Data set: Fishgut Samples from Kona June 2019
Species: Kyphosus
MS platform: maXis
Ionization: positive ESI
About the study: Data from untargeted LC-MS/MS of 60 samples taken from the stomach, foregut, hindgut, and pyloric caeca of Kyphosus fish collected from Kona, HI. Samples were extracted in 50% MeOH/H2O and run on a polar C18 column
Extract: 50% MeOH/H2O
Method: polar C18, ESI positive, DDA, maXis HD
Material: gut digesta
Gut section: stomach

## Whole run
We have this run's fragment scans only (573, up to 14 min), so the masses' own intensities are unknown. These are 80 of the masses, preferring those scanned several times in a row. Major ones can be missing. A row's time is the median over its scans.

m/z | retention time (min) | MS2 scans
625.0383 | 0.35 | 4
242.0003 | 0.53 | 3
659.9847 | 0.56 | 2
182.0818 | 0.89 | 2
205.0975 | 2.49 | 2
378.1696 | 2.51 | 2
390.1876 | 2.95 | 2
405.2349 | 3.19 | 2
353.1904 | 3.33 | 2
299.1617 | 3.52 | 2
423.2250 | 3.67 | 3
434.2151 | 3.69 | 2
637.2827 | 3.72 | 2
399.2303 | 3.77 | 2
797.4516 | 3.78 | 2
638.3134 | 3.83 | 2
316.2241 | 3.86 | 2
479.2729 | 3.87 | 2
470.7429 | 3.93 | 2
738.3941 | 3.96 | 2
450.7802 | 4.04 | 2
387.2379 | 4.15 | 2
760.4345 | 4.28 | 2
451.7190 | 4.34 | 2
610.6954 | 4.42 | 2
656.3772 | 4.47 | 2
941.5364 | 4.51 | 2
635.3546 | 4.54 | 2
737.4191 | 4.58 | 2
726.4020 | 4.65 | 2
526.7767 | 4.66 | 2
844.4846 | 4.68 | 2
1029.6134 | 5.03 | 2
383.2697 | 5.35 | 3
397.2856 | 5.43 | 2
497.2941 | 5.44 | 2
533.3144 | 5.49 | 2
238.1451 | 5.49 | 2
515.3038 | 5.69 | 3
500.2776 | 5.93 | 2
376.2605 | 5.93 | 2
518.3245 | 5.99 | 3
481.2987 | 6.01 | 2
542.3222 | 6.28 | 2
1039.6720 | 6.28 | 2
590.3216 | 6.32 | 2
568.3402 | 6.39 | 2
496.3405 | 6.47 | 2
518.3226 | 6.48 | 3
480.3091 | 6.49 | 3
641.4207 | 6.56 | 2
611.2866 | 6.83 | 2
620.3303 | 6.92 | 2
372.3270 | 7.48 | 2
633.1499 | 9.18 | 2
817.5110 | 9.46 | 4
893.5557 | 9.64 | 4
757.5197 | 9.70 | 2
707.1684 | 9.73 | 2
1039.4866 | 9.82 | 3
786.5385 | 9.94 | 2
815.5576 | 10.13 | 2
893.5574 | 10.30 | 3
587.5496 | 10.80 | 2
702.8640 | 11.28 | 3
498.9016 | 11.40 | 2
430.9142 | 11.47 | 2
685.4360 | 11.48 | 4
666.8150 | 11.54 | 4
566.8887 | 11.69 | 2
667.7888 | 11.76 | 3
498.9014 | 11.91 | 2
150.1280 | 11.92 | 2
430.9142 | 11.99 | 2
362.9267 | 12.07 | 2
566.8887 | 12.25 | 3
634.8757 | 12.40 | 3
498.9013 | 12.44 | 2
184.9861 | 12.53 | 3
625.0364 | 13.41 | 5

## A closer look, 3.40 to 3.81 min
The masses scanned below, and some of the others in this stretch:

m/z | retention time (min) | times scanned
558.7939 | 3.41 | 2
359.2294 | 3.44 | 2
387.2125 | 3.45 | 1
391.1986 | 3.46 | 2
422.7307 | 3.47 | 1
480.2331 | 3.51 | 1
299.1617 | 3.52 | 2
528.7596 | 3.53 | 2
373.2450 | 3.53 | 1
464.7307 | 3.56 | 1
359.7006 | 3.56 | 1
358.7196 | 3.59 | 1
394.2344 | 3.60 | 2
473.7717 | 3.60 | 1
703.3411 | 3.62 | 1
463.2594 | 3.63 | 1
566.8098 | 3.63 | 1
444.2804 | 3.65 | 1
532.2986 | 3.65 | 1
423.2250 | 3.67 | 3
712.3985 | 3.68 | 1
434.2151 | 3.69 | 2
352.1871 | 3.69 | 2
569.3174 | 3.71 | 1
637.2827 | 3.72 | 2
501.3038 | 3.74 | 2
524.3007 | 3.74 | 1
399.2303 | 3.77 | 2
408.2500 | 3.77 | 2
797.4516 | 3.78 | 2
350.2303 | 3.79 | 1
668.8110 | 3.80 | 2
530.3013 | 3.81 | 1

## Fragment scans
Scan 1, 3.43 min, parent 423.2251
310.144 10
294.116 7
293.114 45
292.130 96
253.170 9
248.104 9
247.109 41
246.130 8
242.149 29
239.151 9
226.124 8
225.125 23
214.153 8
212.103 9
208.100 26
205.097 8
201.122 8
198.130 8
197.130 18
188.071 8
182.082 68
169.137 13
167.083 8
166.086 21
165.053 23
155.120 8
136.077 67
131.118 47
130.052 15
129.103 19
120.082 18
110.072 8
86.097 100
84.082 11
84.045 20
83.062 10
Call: [M+H]+ of C20H30N4O6; a weak lead is Leu-Gln-Tyr, CC(C)CC(N)C(=O)NC(CCC(N)=O)C(=O)NC(Cc1ccc(O)cc1)C(=O)O or something close to it. Estimated probability 0.52. Likely class: Polypeptides.
Annotated peaks:
m/z 310.144 C19H20NO3+
m/z 293.114 C14H17N2O5+
m/z 292.130 C14H18N3O4+
m/z 253.170 C17H21N2+
m/z 248.104 C12H14N3O3+
m/z 247.109 C13H15N2O3+
m/z 246.130 C18H16N+
m/z 226.124 C15H16NO+
m/z 225.125 C11H17N2O3+
m/z 208.100 C14H12N2+•
m/z 197.130 C10H17N2O2+
m/z 188.071 C11H10NO2+
m/z 182.082 C9H12NO3+
m/z 166.086 C9H12NO2+
m/z 165.053 C7H7N3O2+•
m/z 136.077 C8H10NO+
m/z 131.118 C6H15N2O+
m/z 129.103 C6H13N2O+
m/z 120.082 C8H10N+
m/z 110.072 C5H8N3+
m/z 86.097 C5H12N+
m/z 84.082 C5H10N+
m/z 84.045 C4H6NO+
Candidates for C20H30N4O6 [M+H]+, with the chance of each:
Leu-Gln-Tyr, CC(C)CC(N)C(=O)NC(CCC(N)=O)C(=O)NC(Cc1ccc(O)cc1)C(=O)O: 0.41
Ile-Gln-Tyr, CCC(C)C(N)C(=O)NC(CCC(N)=O)C(=O)NC(Cc1ccc(O)cc1)C(=O)O: 0.16
none of these: 0.43

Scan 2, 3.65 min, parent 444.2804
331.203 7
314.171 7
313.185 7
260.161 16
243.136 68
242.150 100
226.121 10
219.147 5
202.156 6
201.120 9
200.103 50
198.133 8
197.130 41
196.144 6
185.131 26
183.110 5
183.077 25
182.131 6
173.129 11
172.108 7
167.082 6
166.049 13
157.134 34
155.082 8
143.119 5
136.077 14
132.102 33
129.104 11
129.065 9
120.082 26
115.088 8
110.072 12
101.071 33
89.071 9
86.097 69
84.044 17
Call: Likely formula C20H37N5O6 ([M+H]+, ion C20H38N5O6+). Estimated probability 0.93.
Annotated peaks:
m/z 331.203 C19H27N2O3+
m/z 314.171 C14H24N3O5+
m/z 260.161 C11H22N3O4+
m/z 243.136 C11H19N2O4+
m/z 242.150 C11H20N3O3+
m/z 202.156 C9H20N3O2+
m/z 200.103 C8H14N3O3+
m/z 197.130 C10H17N2O2+
m/z 183.110 C4H15N4O4+
m/z 183.077 C8H11N2O3+
m/z 173.129 C8H17N2O2+
m/z 172.108 C7H14N3O2+
m/z 167.082 C8H11N2O2+
m/z 166.049 C6H6N4O2+•
m/z 157.134 C8H17N2O+
m/z 155.082 C7H11N2O2+
m/z 143.119 C7H15N2O+
m/z 136.077 C8H10NO+
m/z 132.102 C6H14NO2+
m/z 129.104 C6H13N2O+
m/z 120.082 C8H10N+
m/z 115.088 C5H11N2O+
m/z 110.072 C5H8N3+
m/z 101.071 C4H9N2O+
m/z 89.071 C3H9N2O+
m/z 86.097 C5H12N+
m/z 84.044 C4H6NO+

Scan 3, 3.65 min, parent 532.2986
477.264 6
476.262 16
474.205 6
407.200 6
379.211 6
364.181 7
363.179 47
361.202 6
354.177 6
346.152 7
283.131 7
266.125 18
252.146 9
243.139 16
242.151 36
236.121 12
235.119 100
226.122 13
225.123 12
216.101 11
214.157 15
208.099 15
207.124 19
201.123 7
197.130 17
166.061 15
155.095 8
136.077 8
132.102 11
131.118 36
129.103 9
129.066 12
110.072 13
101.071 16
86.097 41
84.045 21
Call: Formula candidates: C23H42N5O9+ 0.08. Low-mass fragments fit 136.077 C8H10NO+, 132.102 C6H14NO2+, 131.118 C6H15N2O+, 129.103 C6H13N2O+, 129.066 C5H9N2O2+, 110.072 C5H8N3+, 101.071 C4H9N2O+, 86.097 C5H12N+, 84.045 C4H6NO+.

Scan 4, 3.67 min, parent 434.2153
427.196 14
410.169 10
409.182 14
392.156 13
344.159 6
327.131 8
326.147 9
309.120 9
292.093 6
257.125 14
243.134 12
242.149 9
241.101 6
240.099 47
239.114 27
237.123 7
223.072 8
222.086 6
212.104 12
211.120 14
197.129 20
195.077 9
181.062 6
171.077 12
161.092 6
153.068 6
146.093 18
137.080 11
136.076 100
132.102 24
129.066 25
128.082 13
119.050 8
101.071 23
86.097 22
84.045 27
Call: Low-mass fragments fit 171.077 C7H11N2O3+, 161.092 C6H13N2O3+, 132.102 C6H14NO2+, 129.066 C5H9N2O2+, 128.082 C5H10N3O+, 101.071 C4H9N2O+, 86.097 C5H12N+, 84.045 C4H6NO+.

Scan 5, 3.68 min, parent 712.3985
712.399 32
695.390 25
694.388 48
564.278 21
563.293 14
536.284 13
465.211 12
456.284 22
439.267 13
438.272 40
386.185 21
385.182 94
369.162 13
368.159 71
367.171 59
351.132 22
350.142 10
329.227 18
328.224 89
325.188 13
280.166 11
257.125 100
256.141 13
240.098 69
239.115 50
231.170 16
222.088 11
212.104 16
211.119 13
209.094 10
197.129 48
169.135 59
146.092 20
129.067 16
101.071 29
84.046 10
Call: Likely formula C31H53N9O10 ([M+H]+, ion C31H54N9O10+). Estimated probability 0.96.
Annotated peaks:
m/z 712.399 precursor
m/z 694.388 C31H52N9O9+ (H2O lost)
m/z 563.293 C22H41N7O10+•
m/z 465.211 C20H29N6O7+
m/z 328.224 C16H30N3O4+
m/z 280.166 C14H22N3O3+
m/z 239.115 C10H15N4O3+
m/z 231.170 C11H23N2O3+
m/z 222.088 C10H12N3O3+
m/z 212.104 C9H14N3O3+
m/z 197.129 C10H17N2O2+
m/z 169.135 C9H17N2O+
m/z 129.067 C5H9N2O2+
m/z 101.071 C4H9N2O+

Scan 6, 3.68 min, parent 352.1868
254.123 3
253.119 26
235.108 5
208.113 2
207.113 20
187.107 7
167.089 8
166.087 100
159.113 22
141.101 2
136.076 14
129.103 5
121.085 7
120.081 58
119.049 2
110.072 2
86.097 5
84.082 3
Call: [M+H]+ of C17H25N3O5; a weak lead is Val-Ser-Phe, CC(C)C(N)C(=O)NC(CO)C(=O)NC(Cc1ccccc1)C(=O)O or something close to it. Estimated probability 0.56. Likely class: Polypeptides.
Annotated peaks:
m/z 253.119 C12H17N2O4+ (C5H9NO lost)
m/z 235.108 C12H15N2O3+
m/z 207.113 C11H15N2O2+
m/z 187.107 C8H15N2O3+
m/z 166.087 C9H12NO2+
m/z 159.113 C7H15N2O2+
m/z 136.076 C8H10NO+
m/z 129.103 C6H13N2O+
m/z 120.081 C8H10N+
m/z 86.097 C5H12N+

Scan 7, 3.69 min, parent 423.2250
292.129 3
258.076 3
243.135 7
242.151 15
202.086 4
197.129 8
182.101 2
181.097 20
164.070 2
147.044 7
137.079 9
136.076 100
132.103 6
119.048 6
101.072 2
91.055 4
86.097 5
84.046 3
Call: [M+H]+ of C20H30N4O6; a weak lead is Tyr-Gln-Leu, CC(C)CC(NC(=O)C(CCC(N)=O)NC(=O)C(N)Cc1ccc(O)cc1)C(=O)O or something close to it. Estimated probability 0.52. Likely class: Carboxylic acids and derivatives.
Annotated peaks:
m/z 243.135 C11H19N2O4+
m/z 242.151 C11H20N3O3+
m/z 202.086 C12H12NO2+
m/z 197.129 C10H17N2O2+
m/z 181.097 C9H13N2O2+
m/z 147.044 C9H7O2+
m/z 136.076 C8H10NO+
m/z 132.103 C6H14NO2+
m/z 91.055 C7H7+
m/z 86.097 C5H12N+
Candidates for C20H30N4O6 [M+H]+, with the chance of each:
Tyr-Gln-Leu, CC(C)CC(NC(=O)C(CCC(N)=O)NC(=O)C(N)Cc1ccc(O)cc1)C(=O)O: 0.34
Tyr-Gln-Ile, CCC(C)C(NC(=O)C(CCC(N)=O)NC(=O)C(N)Cc1ccc(O)cc1)C(=O)O: 0.11
none of these: 0.55

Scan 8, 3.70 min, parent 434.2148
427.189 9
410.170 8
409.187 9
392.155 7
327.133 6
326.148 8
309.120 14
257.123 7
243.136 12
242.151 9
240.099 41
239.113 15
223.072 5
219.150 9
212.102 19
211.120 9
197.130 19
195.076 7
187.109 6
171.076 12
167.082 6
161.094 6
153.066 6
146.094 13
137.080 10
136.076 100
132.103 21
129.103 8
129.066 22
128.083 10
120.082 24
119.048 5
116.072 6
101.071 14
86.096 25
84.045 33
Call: Low-mass fragments fit 171.076 C7H11N2O3+, 136.076 C8H10NO+, 129.066 C5H9N2O2+, 120.082 C8H10N+, 116.072 C5H10NO2+, 101.071 C4H9N2O+, 86.096 C5H12N+, 84.045 C4H6NO+.

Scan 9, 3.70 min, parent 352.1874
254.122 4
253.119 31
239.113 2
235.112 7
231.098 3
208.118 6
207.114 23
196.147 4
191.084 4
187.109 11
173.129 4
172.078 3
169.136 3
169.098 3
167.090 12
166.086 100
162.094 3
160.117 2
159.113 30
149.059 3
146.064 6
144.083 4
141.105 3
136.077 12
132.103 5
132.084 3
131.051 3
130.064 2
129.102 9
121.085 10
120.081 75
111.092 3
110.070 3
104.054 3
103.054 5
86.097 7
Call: [M+H]+ of C17H25N3O5; a weak lead is Val-Ser-Phe, CC(C)C(N)C(=O)NC(CO)C(=O)NC(Cc1ccccc1)C(=O)O or something close to it. Estimated probability 0.55. Likely class: Polypeptides.
Annotated peaks:
m/z 253.119 C12H17N2O4+ (C5H9NO lost)
m/z 207.114 C11H15N2O2+
m/z 187.109 C8H15N2O3+
m/z 173.129 C8H17N2O2+
m/z 166.086 C9H12NO2+
m/z 159.113 C7H15N2O2+
m/z 136.077 C8H10NO+
m/z 132.103 C6H14NO2+
m/z 129.102 C6H13N2O+
m/z 120.081 C8H10N+
m/z 103.054 C8H7+
m/z 86.097 C5H12N+

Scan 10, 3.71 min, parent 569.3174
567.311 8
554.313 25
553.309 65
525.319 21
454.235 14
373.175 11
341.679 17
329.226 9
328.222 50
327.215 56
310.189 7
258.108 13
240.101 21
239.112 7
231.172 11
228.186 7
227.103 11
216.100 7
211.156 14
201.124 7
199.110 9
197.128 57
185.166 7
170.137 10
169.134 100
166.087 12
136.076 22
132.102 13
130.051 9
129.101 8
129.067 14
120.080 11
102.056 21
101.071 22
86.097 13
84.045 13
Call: Low-mass fragments fit 130.051 C5H8NO3+, 120.080 C8H10N+, 102.056 C4H8NO2+, 101.071 C4H9N2O+, 86.097 C5H12N+, 84.045 C4H6NO+.

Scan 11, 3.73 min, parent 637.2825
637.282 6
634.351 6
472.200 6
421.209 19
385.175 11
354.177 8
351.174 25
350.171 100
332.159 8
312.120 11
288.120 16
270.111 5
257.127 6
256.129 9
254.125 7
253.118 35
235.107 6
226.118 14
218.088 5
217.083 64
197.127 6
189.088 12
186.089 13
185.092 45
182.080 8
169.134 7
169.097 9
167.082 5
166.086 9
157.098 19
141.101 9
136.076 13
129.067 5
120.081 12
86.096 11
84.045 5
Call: Likely formula C28H40N6O11 ([M+H]+, ion C28H41N6O11+). Estimated probability 0.94. Likely class: Polypeptides.
Annotated peaks:
m/z 637.282 precursor
m/z 312.120 C13H18N3O6+
m/z 288.120 C11H18N3O6+
m/z 256.129 C11H18N3O4+
m/z 253.118 C12H17N2O4+
m/z 217.083 C8H13N2O5+
m/z 185.092 C8H13N2O3+
m/z 169.134 C9H17N2O+
m/z 169.097 C8H13N2O2+
m/z 167.082 C8H11N2O2+
m/z 166.086 C9H12NO2+
m/z 157.098 C7H13N2O2+
m/z 136.076 C8H10NO+
m/z 129.067 C5H9N2O2+
m/z 120.081 C8H10N+
m/z 86.096 C5H12N+
m/z 84.045 C4H6NO+
Candidates for C28H40N6O11 [M+H]+, with the chance of each:
CC(NC(=O)C(CC(=O)O)NC(=O)C(N)C(C)O)C(=O)N1CCCC1C(=O)NC(CO)C(=O)NC(Cc1ccccc1)C(=O)O (in silico): 0.10
none of these: 0.90

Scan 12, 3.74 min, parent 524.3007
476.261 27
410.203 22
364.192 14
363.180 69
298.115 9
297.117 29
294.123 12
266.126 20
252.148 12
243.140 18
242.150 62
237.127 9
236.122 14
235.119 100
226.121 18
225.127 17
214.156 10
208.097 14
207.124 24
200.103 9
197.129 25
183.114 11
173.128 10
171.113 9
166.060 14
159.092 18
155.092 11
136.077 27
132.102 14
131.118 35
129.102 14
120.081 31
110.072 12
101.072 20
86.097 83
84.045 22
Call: Low-mass fragments fit 159.092 C10H11N2+, 136.077 C8H10NO+, 120.081 C8H10N+, 101.072 C4H9N2O+, 86.097 C5H12N+, 84.045 C4H6NO+.

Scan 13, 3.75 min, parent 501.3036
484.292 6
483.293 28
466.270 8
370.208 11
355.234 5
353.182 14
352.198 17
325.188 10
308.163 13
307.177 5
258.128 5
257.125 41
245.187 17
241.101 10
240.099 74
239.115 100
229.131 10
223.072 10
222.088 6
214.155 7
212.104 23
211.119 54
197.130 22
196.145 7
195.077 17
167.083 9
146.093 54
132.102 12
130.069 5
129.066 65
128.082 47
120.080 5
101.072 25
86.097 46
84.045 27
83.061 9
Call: Likely formula C22H40N6O7 ([M+H]+, ion C22H41N6O7+). Estimated probability 0.92. Likely class: Polypeptides.
Annotated peaks:
m/z 483.293 C22H39N6O6+ (H2O lost)
m/z 466.270 C22H36N5O6+ (H2O + NH3 lost)
m/z 370.208 C16H28N5O5+
m/z 355.234 C17H31N4O4+
m/z 353.182 C16H25N4O5+
m/z 352.198 C16H26N5O4+
m/z 325.188 C15H25N4O4+
m/z 257.125 C10H17N4O4+
m/z 245.187 C12H25N2O3+
m/z 240.099 C10H14N3O4+
m/z 229.131 C9H17N4O3+
m/z 223.072 C10H11N2O4+
m/z 222.088 C10H12N3O3+
m/z 214.155 C10H20N3O2+
m/z 212.104 C9H14N3O3+
m/z 197.130 C10H17N2O2+
m/z 196.145 C10H18N3O+
m/z 195.077 C9H11N2O3+
m/z 167.083 C8H11N2O2+
m/z 146.093 C5H12N3O2+
m/z 132.102 C6H14NO2+
m/z 129.066 C5H9N2O2+
m/z 128.082 C5H10N3O+
m/z 101.072 C4H9N2O+
m/z 86.097 C5H12N+
m/z 84.045 C4H6NO+
m/z 83.061 C4H7N2+

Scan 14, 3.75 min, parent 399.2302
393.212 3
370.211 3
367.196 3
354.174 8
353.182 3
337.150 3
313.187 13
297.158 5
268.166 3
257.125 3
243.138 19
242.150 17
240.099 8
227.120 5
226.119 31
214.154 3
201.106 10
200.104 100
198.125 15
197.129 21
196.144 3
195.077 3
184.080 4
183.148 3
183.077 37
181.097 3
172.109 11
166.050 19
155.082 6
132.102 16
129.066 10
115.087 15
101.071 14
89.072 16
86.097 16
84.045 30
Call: Low-mass fragments fit 172.109 C7H14N3O2+, 129.066 C5H9N2O2+, 115.087 C5H11N2O+, 101.071 C4H9N2O+, 89.072 C3H9N2O+, 86.097 C5H12N+, 84.045 C4H6NO+.

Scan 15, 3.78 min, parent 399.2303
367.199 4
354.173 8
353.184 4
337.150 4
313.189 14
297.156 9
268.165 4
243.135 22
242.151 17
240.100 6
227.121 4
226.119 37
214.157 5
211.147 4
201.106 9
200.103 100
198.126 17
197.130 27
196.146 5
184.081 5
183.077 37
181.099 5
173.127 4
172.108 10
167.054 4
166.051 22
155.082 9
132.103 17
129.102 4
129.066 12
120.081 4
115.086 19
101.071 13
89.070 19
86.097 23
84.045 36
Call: Low-mass fragments fit 132.103 C6H14NO2+, 129.066 C5H9N2O2+, 115.086 C5H11N2O+, 101.071 C4H9N2O+, 89.070 C3H9N2O+, 86.097 C5H12N+, 84.045 C4H6NO+.

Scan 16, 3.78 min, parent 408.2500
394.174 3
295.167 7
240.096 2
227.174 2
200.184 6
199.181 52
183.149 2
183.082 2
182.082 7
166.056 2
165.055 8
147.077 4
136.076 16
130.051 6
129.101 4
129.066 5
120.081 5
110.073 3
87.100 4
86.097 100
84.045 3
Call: Likely formula C21H33N3O5 ([M+H]+, ion C21H34N3O5+). Estimated probability 0.95. Likely class: Polypeptides.
Annotated peaks:
m/z 295.167 C15H23N2O4+
m/z 199.181 C11H23N2O+
m/z 182.082 C9H12NO3+
m/z 165.055 C9H9O3+
m/z 136.076 C8H10NO+
m/z 130.051 C5H8NO3+
m/z 129.066 C5H9N2O2+
m/z 120.081 C8H10N+
m/z 86.097 C5H12N+
Candidates for C21H33N3O5 [M+H]+, with the chance of each:
Leu-Leu-Tyr, CC(C)CC(N)C(=O)NC(CC(C)C)C(=O)NC(Cc1ccc(O)cc1)C(=O)O: 0.16
Ile-Leu-Tyr, CCC(C)C(N)C(=O)NC(CC(C)C)C(=O)NC(Cc1ccc(O)cc1)C(=O)O: 0.09
Leu-Ile-Tyr, CCC(C)C(NC(=O)C(N)CC(C)C)C(=O)NC(Cc1ccc(O)cc1)C(=O)O: 0.06
Ile-Ile-Tyr, CCC(C)C(N)C(=O)NC(C(=O)NC(Cc1ccc(O)cc1)C(=O)O)C(C)CC: 0.04
none of these: 0.65

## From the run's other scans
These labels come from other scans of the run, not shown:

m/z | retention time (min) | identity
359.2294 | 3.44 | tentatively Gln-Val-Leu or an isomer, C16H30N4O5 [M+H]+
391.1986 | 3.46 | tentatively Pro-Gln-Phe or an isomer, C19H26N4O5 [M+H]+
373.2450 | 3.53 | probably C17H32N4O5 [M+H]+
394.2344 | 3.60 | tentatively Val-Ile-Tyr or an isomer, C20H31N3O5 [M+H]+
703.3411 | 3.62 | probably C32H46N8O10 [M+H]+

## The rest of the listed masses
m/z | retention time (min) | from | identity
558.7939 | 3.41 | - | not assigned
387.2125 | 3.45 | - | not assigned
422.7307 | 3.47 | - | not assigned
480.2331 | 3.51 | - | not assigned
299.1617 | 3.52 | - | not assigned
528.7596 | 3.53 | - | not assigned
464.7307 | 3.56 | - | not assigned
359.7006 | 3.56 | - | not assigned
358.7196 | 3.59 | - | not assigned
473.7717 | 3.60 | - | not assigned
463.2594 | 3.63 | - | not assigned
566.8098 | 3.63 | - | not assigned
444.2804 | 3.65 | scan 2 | probably C20H37N5O6 [M+H]+
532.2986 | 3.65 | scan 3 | not assigned
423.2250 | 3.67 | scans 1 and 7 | tentatively Leu-Gln-Tyr or an isomer, C20H30N4O6 [M+H]+
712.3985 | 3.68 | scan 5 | probably C31H53N9O10 [M+H]+
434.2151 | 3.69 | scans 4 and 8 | not assigned
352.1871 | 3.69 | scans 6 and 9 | tentatively Val-Ser-Phe or an isomer, C17H25N3O5 [M+H]+
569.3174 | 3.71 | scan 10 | not assigned
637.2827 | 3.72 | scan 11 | probably C28H40N6O11 [M+H]+
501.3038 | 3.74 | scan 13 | probably C22H40N6O7 [M+H]+
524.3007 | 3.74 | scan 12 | not assigned
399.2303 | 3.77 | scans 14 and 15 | not assigned
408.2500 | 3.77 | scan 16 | probably C21H33N3O5 [M+H]+
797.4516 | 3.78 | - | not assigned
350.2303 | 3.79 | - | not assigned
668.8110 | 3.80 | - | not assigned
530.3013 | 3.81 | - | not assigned